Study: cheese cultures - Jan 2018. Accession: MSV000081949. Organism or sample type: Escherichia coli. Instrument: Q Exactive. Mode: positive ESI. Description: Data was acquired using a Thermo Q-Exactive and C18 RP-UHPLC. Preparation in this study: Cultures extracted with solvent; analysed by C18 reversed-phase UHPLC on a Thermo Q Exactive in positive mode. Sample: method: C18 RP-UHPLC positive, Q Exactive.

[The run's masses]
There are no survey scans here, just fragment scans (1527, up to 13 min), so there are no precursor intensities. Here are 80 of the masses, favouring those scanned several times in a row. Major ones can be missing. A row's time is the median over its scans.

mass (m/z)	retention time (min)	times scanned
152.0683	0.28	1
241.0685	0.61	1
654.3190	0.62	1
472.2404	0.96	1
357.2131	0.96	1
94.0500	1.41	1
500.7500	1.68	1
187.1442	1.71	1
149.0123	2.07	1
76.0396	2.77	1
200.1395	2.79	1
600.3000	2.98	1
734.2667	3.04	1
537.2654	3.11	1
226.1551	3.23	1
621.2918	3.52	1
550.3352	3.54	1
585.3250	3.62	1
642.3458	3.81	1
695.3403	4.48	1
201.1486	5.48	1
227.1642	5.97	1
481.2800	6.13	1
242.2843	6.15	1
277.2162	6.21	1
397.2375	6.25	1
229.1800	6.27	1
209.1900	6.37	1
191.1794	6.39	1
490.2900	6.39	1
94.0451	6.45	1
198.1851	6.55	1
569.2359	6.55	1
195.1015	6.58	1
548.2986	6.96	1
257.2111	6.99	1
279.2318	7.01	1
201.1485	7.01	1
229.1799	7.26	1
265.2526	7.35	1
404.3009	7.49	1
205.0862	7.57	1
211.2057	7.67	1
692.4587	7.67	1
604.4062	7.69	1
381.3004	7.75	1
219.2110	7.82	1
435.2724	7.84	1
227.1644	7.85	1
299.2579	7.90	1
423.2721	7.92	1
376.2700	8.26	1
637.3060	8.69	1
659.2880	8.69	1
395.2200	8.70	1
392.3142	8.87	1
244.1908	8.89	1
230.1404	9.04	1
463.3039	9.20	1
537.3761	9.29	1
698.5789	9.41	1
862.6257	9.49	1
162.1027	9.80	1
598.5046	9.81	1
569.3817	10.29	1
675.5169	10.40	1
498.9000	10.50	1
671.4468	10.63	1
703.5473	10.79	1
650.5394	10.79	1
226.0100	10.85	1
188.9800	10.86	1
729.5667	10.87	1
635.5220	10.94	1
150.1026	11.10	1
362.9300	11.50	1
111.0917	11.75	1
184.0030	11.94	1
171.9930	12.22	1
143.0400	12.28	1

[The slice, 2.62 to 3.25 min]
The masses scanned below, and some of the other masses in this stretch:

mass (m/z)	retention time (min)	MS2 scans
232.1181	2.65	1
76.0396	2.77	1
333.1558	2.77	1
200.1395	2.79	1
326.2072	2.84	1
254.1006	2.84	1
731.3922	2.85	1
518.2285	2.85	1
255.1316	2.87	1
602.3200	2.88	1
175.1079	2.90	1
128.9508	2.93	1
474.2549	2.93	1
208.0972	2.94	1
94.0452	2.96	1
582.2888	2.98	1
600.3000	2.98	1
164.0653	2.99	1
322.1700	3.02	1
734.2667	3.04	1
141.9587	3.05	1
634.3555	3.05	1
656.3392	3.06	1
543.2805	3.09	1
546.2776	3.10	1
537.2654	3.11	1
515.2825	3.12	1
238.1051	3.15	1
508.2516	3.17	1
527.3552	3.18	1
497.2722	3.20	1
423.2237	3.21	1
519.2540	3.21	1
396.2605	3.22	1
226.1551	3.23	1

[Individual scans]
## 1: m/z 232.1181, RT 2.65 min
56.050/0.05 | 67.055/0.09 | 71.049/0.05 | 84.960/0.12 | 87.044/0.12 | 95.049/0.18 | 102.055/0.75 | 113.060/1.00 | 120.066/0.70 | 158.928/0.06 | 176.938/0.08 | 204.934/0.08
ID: Ion C10H18NO5+, likely [M+H]+ of C10H17NO5; structure open. Confidence 0.93.
Assigned peaks: 56.050 C3H6N+ | 67.055 C5H7+ | 71.049 C4H7O+ | 87.044 C4H7O2+ | 95.049 C6H7O+ | 102.055 C4H8NO2+ | 113.060 C6H9O2+ | 120.066 C4H10NO3+
Ranked candidates for C10H17NO5 [M+H]+: CC(=CC(=O)N(O)CCCC(=O)O)CCO (in silico) (0.21) | something else (0.79)

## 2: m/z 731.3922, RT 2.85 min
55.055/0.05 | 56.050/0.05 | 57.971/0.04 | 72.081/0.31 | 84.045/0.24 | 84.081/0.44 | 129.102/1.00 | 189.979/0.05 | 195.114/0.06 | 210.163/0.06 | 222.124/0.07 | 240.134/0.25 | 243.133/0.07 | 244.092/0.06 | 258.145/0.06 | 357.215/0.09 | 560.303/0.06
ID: By mass alone: 129.102 C6H13N2O+, 84.081 C5H10N+, 84.045 C4H6NO+, 72.081 C4H10N+.

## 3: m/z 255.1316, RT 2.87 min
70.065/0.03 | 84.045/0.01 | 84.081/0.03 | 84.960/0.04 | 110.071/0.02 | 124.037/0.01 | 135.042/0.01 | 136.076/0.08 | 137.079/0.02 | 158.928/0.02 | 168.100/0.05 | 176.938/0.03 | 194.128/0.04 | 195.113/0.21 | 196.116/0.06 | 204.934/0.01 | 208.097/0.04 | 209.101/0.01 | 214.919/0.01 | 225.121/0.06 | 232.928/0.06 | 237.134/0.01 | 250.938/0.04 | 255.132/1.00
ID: Ion C10H20N2NaO4+, likely [M+Na]+ of C10H20N2O4; structure open. Confidence 0.92. Class: Carboxylic acids and derivatives. Another ion of the same compound would help confirm this.
Assigned peaks: 70.065 C4H8N+ | 84.045 C4H6NO+ | 84.081 C5H10N+ | 124.037 C4H7NNaO2+ | 135.042 C6H8NaO2+ | 136.076 C8H10NO+ | 168.100 C7H15NNaO2+ (loss of C3H5NO2) | 195.113 C10H15N2O2+ | 225.121 C9H18N2NaO3+ (loss of CH2O) | 255.132 C10H20N2NaO4+ precursor

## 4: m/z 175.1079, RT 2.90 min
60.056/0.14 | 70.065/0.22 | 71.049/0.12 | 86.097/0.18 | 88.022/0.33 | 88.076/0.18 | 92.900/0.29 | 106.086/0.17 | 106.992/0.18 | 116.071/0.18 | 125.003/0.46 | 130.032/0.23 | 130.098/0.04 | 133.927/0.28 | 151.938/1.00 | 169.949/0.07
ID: Ion formula probably C7H15N2O3+. This spectrum alone may not be enough to confirm it. Some main peaks are unassigned, so the spectrum may be mixed.

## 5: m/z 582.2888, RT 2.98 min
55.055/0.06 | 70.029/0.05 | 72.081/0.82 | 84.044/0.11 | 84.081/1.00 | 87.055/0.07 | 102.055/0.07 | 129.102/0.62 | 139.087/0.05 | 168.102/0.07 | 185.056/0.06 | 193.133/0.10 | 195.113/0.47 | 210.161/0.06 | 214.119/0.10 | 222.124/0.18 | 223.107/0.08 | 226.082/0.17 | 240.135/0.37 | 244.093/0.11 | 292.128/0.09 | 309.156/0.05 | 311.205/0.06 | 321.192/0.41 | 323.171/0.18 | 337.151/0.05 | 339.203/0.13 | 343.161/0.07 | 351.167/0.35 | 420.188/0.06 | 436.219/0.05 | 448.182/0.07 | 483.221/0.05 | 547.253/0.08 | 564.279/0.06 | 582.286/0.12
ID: The ion is C25H40N7O9+. Another ion of the same compound would help confirm this. Confidence 0.92.
Assigned peaks: 55.055 C4H7+ | 70.029 C3H4NO+ | 72.081 C4H10N+ | 84.044 C4H6NO+ | 84.081 C5H10N+ | 87.055 C3H7N2O+ | 102.055 C4H8NO2+ | 129.102 C6H13N2O+ | 139.087 C7H11N2O+ | 168.102 C9H14NO2+ | 185.056 C7H9N2O4+ | 193.133 C11H17N2O+ | 195.113 C10H15N2O2+ | 210.161 C11H20N3O+ | 214.119 C9H16N3O3+ | 222.124 C11H16N3O2+ | 223.107 C11H15N2O3+ | 226.082 C9H12N3O4+ | 240.135 C11H18N3O3+ | 292.128 C14H18N3O4+ | 337.151 C15H21N4O5+ | 343.161 C14H23N4O6+ | 420.188 C19H26N5O6+ | 436.219 C20H30N5O6+ | 448.182 C20H26N5O7+ | 483.221 C20H31N6O8+ (loss of C5H9NO) | 547.253 C25H35N6O8+ (loss of H2O + NH3) | 564.279 C25H38N7O8+ (loss of H2O) | 582.286 C25H40N7O9+ precursor

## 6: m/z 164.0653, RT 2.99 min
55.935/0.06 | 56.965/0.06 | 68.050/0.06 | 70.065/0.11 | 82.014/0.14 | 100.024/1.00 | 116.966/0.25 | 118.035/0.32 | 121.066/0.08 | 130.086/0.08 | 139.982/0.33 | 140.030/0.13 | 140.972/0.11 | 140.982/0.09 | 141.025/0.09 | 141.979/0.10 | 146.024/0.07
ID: No confident match or formula.

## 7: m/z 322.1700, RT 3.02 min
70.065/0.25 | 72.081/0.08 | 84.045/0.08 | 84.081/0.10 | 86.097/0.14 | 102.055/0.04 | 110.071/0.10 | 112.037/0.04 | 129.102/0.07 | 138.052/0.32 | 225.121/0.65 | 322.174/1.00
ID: By mass alone: 110.071 C5H8N3+, 102.055 C4H8NO2+, 86.097 C5H12N+, 84.081 C5H10N+, 84.045 C4H6NO+, 72.081 C4H10N+, 70.065 C4H8N+.

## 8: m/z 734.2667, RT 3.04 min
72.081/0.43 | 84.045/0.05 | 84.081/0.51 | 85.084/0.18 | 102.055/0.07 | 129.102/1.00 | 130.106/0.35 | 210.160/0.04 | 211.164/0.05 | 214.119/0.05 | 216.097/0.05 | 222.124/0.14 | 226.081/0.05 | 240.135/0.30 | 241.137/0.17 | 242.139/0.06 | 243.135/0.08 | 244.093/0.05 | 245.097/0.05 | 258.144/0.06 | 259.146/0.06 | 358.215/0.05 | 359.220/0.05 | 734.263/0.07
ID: By mass alone: 129.102 C6H13N2O+, 102.055 C4H8NO2+, 84.081 C5H10N+, 84.045 C4H6NO+, 72.081 C4H10N+.

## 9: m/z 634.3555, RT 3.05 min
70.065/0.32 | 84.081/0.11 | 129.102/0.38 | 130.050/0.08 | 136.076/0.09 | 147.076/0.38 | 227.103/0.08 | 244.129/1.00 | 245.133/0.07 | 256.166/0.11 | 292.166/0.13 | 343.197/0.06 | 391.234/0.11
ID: Ion C30H48N7O8+, likely [M+H]+ of C30H47N7O8; structure open. Confidence 0.98. Class: Carboxylic acids and derivatives.
Assigned peaks: 70.065 C4H8N+ | 84.081 C5H10N+ | 129.102 C6H13N2O+ | 130.050 C5H8NO3+ | 136.076 C8H10NO+ | 147.076 C5H11N2O3+ | 244.129 C10H18N3O4+ | 256.166 C12H22N3O3+ | 292.166 C15H22N3O3+ | 343.197 C15H27N4O5+
Ranked candidates for C30H47N7O8 [M+H]+: CC(C)C(NC(=O)C(CCCCN)NC(=O)C(N)Cc1ccc(O)cc1)C(=O)N1CCCC1C(=O)NC(CCC(N)=O)C(=O)O (in silico) (0.21) | CC(C)C(NC(=O)C(Cc1ccc(O)cc1)NC(=O)C(N)CCCCN)C(=O)N1CCCC1C(=O)NC(CCC(N)=O)C(=O)O (in silico) (0.04) | something else (0.75)

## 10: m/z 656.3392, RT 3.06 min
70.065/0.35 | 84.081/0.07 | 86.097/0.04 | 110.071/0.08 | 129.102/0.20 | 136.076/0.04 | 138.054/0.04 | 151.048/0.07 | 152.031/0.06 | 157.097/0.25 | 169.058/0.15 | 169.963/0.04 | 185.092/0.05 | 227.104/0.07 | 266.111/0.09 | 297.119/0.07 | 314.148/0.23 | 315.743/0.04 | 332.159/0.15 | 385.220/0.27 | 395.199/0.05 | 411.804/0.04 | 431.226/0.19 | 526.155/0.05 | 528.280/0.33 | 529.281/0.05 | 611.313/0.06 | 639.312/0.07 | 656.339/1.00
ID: Comes out with scan 9, and together they fit one molecule, C30H47N7O8, as [M+H]+ there and [M+Na]+ here. So this ion is probably C30H47N7NaO8+.
Assigned peaks: 70.065 C4H8N+ | 84.081 C5H10N+ | 86.097 C5H12N+ | 110.071 C5H8N3+ | 129.102 C6H13N2O+ | 136.076 C8H10NO+ | 138.054 C5H6N4O+• | 151.048 C5H8N2NaO2+ | 157.097 C7H13N2O2+ | 169.058 C5H10N2NaO3+ | 185.092 C8H13N2O3+ | 266.111 C10H17N3NaO4+ | 297.119 C12H17N4O5+ | 314.148 C15H21N3NaO3+ | 639.312 C30H44N6NaO8+ (loss of NH3) | 656.339 C30H47N7NaO8+ precursor

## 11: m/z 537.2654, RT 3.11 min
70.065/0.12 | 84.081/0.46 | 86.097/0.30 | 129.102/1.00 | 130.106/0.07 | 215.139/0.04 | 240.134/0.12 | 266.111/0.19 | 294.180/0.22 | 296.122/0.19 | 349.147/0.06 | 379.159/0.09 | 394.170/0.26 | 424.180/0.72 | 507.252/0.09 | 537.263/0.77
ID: Ion formula probably C22H38N6NaO8+. Another ion of the same compound would help confirm this. Confidence 0.52.
Assigned peaks: 70.065 C4H8N+ | 84.081 C5H10N+ | 86.097 C5H12N+ | 129.102 C6H13N2O+ | 215.139 C10H19N2O3+ | 240.134 C11H18N3O3+ | 266.111 C10H17N3NaO4+ | 296.122 C11H19N3NaO5+ | 394.170 C15H25N5NaO6+ | 424.180 C16H27N5NaO7+ | 507.252 C21H36N6NaO7+ (loss of CH2O) | 537.263 C22H38N6NaO8+ precursor

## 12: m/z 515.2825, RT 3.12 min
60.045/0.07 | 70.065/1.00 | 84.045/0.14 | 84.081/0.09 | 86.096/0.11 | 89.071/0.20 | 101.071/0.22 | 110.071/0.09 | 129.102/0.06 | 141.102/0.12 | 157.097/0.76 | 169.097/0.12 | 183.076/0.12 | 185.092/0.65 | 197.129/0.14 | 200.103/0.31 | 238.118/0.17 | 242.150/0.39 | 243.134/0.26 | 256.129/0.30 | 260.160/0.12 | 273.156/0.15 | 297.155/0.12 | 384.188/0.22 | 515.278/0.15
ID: Ion C22H39N6O8+, likely [M+H]+ of C22H38N6O8; structure open. Confidence 0.99. Class: Polypeptides.
Assigned peaks: 60.045 C2H6NO+ | 70.065 C4H8N+ | 84.045 C4H6NO+ | 84.081 C5H10N+ | 86.096 C5H12N+ | 89.071 C3H9N2O+ | 101.071 C4H9N2O+ | 110.071 C5H8N3+ | 129.102 C6H13N2O+ | 141.102 C7H13N2O+ | 157.097 C7H13N2O2+ | 169.097 C8H13N2O2+ | 183.076 C8H11N2O3+ | 185.092 C8H13N2O3+ | 197.129 C10H17N2O2+ | 200.103 C8H14N3O3+ | 238.118 C11H16N3O3+ | 242.150 C11H20N3O3+ | 243.134 C11H19N2O4+ | 256.129 C11H18N3O4+ | 260.160 C11H22N3O4+ | 273.156 C11H21N4O4+ | 384.188 C16H26N5O6+ | 515.278 C22H39N6O8+ precursor

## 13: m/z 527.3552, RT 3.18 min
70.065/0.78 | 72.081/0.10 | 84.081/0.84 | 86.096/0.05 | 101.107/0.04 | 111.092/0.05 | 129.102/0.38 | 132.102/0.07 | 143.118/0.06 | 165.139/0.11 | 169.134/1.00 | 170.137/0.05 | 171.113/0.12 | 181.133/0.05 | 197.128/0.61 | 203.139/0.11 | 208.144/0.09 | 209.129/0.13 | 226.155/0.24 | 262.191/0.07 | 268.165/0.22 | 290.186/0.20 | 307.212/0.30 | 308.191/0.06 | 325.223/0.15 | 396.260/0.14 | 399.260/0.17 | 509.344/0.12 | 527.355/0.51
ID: Ion C25H47N6O6+, likely [M+H]+ of C25H46N6O6; structure open. Confidence 1.00. Class: Polypeptides.
Assigned peaks: 70.065 C4H8N+ | 72.081 C4H10N+ | 84.081 C5H10N+ | 86.096 C5H12N+ | 101.107 C5H13N2+ | 111.092 C6H11N2+ | 129.102 C6H13N2O+ | 132.102 C6H14NO2+ | 143.118 C7H15N2O+ | 165.139 C10H17N2+ | 169.134 C9H17N2O+ | 171.113 C8H15N2O2+ | 181.133 C10H17N2O+ | 197.128 C10H17N2O2+ | 203.139 C9H19N2O3+ | 208.144 C11H18N3O+ | 209.129 C11H17N2O2+ | 226.155 C11H20N3O2+ | 262.191 C15H24N3O+ | 268.165 C13H22N3O3+ | 290.186 C16H24N3O2+ | 325.223 C16H29N4O3+ | 396.260 C19H34N5O4+ | 399.260 C19H35N4O5+ | 509.344 C25H45N6O5+ (loss of H2O) | 527.355 C25H47N6O6+ precursor

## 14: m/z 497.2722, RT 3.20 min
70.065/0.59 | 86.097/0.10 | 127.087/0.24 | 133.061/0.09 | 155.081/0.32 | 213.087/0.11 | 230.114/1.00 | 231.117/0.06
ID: [M+H]+ of C22H36N6O7; a weak lead is CCC(C)C(NC(=O)C1CCCN1C(=O)CN)C(=O)N1CCCC1C(=O)NC(CC(N)=O)C(=O)O or something close to it. Confidence 0.52. Class: Polypeptides.
Assigned peaks: 70.065 C4H8N+ | 86.097 C5H12N+ | 127.087 C6H11N2O+ | 133.061 C4H9N2O3+ | 155.081 C7H11N2O2+ | 213.087 C9H13N2O4+ | 230.114 C9H16N3O4+
Ranked candidates for C22H36N6O7 [M+H]+: CCC(C)C(NC(=O)C1CCCN1C(=O)CN)C(=O)N1CCCC1C(=O)NC(CC(N)=O)C(=O)O (0.20) | CC(C)CC(NC(=O)C1CCCN1C(=O)CN)C(=O)N1CCCC1C(=O)NC(CC(N)=O)C(=O)O (in silico) (0.06) | something else (0.74)

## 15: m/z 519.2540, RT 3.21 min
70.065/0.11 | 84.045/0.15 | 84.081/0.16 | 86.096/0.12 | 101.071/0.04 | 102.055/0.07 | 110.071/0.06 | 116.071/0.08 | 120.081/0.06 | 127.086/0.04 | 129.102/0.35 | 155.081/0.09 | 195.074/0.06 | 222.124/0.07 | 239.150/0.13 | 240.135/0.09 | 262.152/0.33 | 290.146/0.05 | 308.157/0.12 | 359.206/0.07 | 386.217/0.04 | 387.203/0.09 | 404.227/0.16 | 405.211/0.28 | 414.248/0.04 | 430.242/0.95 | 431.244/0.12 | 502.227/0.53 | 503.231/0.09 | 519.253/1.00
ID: Elutes with scan 14, and the two masses fit one molecule, C22H36N6O7, as [M+H]+ there and [M+Na]+ here. So this ion is probably C22H36N6NaO7+.
Assigned peaks: 70.065 C4H8N+ | 84.045 C4H6NO+ | 84.081 C5H10N+ | 86.096 C5H12N+ | 101.071 C4H9N2O+ | 102.055 C4H8NO2+ | 110.071 C5H8N3+ | 116.071 C5H10NO2+ | 120.081 C8H10N+ | 127.086 C6H11N2O+ | 129.102 C6H13N2O+ | 155.081 C7H11N2O2+ | 195.074 C7H12N2NaO3+ | 222.124 C11H16N3O2+ | 240.135 C11H18N3O3+ | 290.146 C10H20N5O5+ | 387.203 C20H27N4O4+ | 404.227 C18H31N5NaO4+ | 430.242 C20H33N5NaO4+ (loss of C2H3NO3) | 502.227 C22H33N5NaO7+ (loss of NH3) | 519.253 C22H36N6NaO7+ precursor

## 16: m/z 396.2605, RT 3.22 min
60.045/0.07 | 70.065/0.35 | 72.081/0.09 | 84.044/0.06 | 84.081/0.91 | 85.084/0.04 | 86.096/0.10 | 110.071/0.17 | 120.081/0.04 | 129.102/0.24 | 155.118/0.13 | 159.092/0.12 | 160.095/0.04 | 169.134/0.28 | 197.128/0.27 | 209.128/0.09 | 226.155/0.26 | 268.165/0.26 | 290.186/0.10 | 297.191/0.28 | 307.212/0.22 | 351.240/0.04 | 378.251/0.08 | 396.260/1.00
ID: Ion C19H34N5O4+, likely [M+H]+ of C19H33N5O4; structure open. Confidence 0.84.
Assigned peaks: 60.045 C2H6NO+ | 70.065 C4H8N+ | 72.081 C4H10N+ | 84.044 C4H6NO+ | 84.081 C5H10N+ | 86.096 C5H12N+ | 110.071 C5H8N3+ | 120.081 C8H10N+ | 129.102 C6H13N2O+ | 155.118 C8H15N2O+ | 159.092 C10H11N2+ | 169.134 C9H17N2O+ | 197.128 C10H17N2O2+ | 209.128 C11H17N2O2+ | 226.155 C11H20N3O2+ | 268.165 C13H22N3O3+ | 290.186 C16H24N3O2+ | 297.191 C14H25N4O3+ (loss of C5H9NO) | 307.212 C16H27N4O2+ (loss of C3H7NO2) | 351.240 C18H31N4O3+ (loss of CH3NO) | 378.251 C19H32N5O3+ (loss of H2O) | 396.260 C19H34N5O4+ precursor
Ranked candidates for C19H33N5O4 [M+H]+: CC1NC(=O)C(CCCCN)NC(=O)C2CCCN2C(=O)C(C(C)C)NC1=O (in silico) (0.10) | CC1NC(=O)C(C(C)C)NC(=O)C2CCCN2C(=O)C(CCCCN)NC1=O (in silico) (0.07) | something else (0.83)

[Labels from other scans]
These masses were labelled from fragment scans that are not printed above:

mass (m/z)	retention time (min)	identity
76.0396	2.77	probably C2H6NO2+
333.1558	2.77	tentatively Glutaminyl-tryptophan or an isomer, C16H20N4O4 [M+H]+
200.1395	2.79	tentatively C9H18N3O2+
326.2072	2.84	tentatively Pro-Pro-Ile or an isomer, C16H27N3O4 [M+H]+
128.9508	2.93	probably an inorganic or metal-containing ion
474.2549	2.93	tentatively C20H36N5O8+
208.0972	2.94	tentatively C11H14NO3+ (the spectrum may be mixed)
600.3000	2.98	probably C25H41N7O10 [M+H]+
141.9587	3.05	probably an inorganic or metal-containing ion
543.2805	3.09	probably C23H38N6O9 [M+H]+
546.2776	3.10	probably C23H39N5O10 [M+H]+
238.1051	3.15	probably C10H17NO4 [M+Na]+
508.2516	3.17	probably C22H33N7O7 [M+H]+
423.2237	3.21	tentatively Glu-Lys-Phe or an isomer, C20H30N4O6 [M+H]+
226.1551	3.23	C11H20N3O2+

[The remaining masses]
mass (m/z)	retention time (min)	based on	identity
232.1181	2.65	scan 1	probably C10H17NO5 [M+H]+
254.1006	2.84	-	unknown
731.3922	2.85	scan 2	unknown
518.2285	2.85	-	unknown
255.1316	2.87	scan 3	probably C10H20N2O4 [M+Na]+
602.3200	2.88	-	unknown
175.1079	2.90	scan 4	tentatively C7H15N2O3+ (the spectrum may be mixed)
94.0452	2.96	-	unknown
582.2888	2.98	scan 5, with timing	probably [M+H-H2O]+ of the molecule that gives 600.3000 (C25H41N7O10)
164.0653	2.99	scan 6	unknown
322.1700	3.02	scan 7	unknown
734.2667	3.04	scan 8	unknown
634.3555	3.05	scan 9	probably C30H47N7O8 [M+H]+
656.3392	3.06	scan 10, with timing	probably [M+Na]+ of the molecule that gives 634.3555 (C30H47N7O8)
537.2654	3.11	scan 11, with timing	probably [M+Na]+ of the molecule that gives 515.2825 (C22H38N6O8)
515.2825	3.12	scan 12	probably C22H38N6O8 [M+H]+
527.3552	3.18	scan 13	probably C25H46N6O6 [M+H]+
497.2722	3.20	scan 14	tentatively CCC(C)C(NC(=O)C1CCCN1C(=O)CN)C(=O)N1CCCC1C(=O)NC(CC(N)=O)C(=O)O or an isomer, C22H36N6O7 [M+H]+
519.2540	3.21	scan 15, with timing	probably [M+Na]+ of the molecule that gives 497.2722 (C22H36N6O7)
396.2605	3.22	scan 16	probably C19H33N5O4 [M+H]+

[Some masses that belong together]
- At 2.98 min, 2 masses probably come from one molecule, C25H41N7O10: 600.3000 [M+H]+ and 582.2888 [M+H-H2O]+.
- At 3.05 min, 2 masses probably come from one molecule, C30H47N7O8: 634.3555 [M+H]+ and 656.3392 [M+Na]+.
- At 3.12 min, 2 masses probably come from one molecule, C22H38N6O8: 515.2825 [M+H]+ and 537.2654 [M+Na]+.
- At 3.20 min, 2 masses probably come from one molecule, tentatively CCC(C)C(NC(=O)C1CCCN1C(=O)CN)C(=O)N1CCCC1C(=O)NC(CC(N)=O)C(=O)O or an isomer (C22H36N6O7): 497.2722 [M+H]+ and 519.2540 [M+Na]+.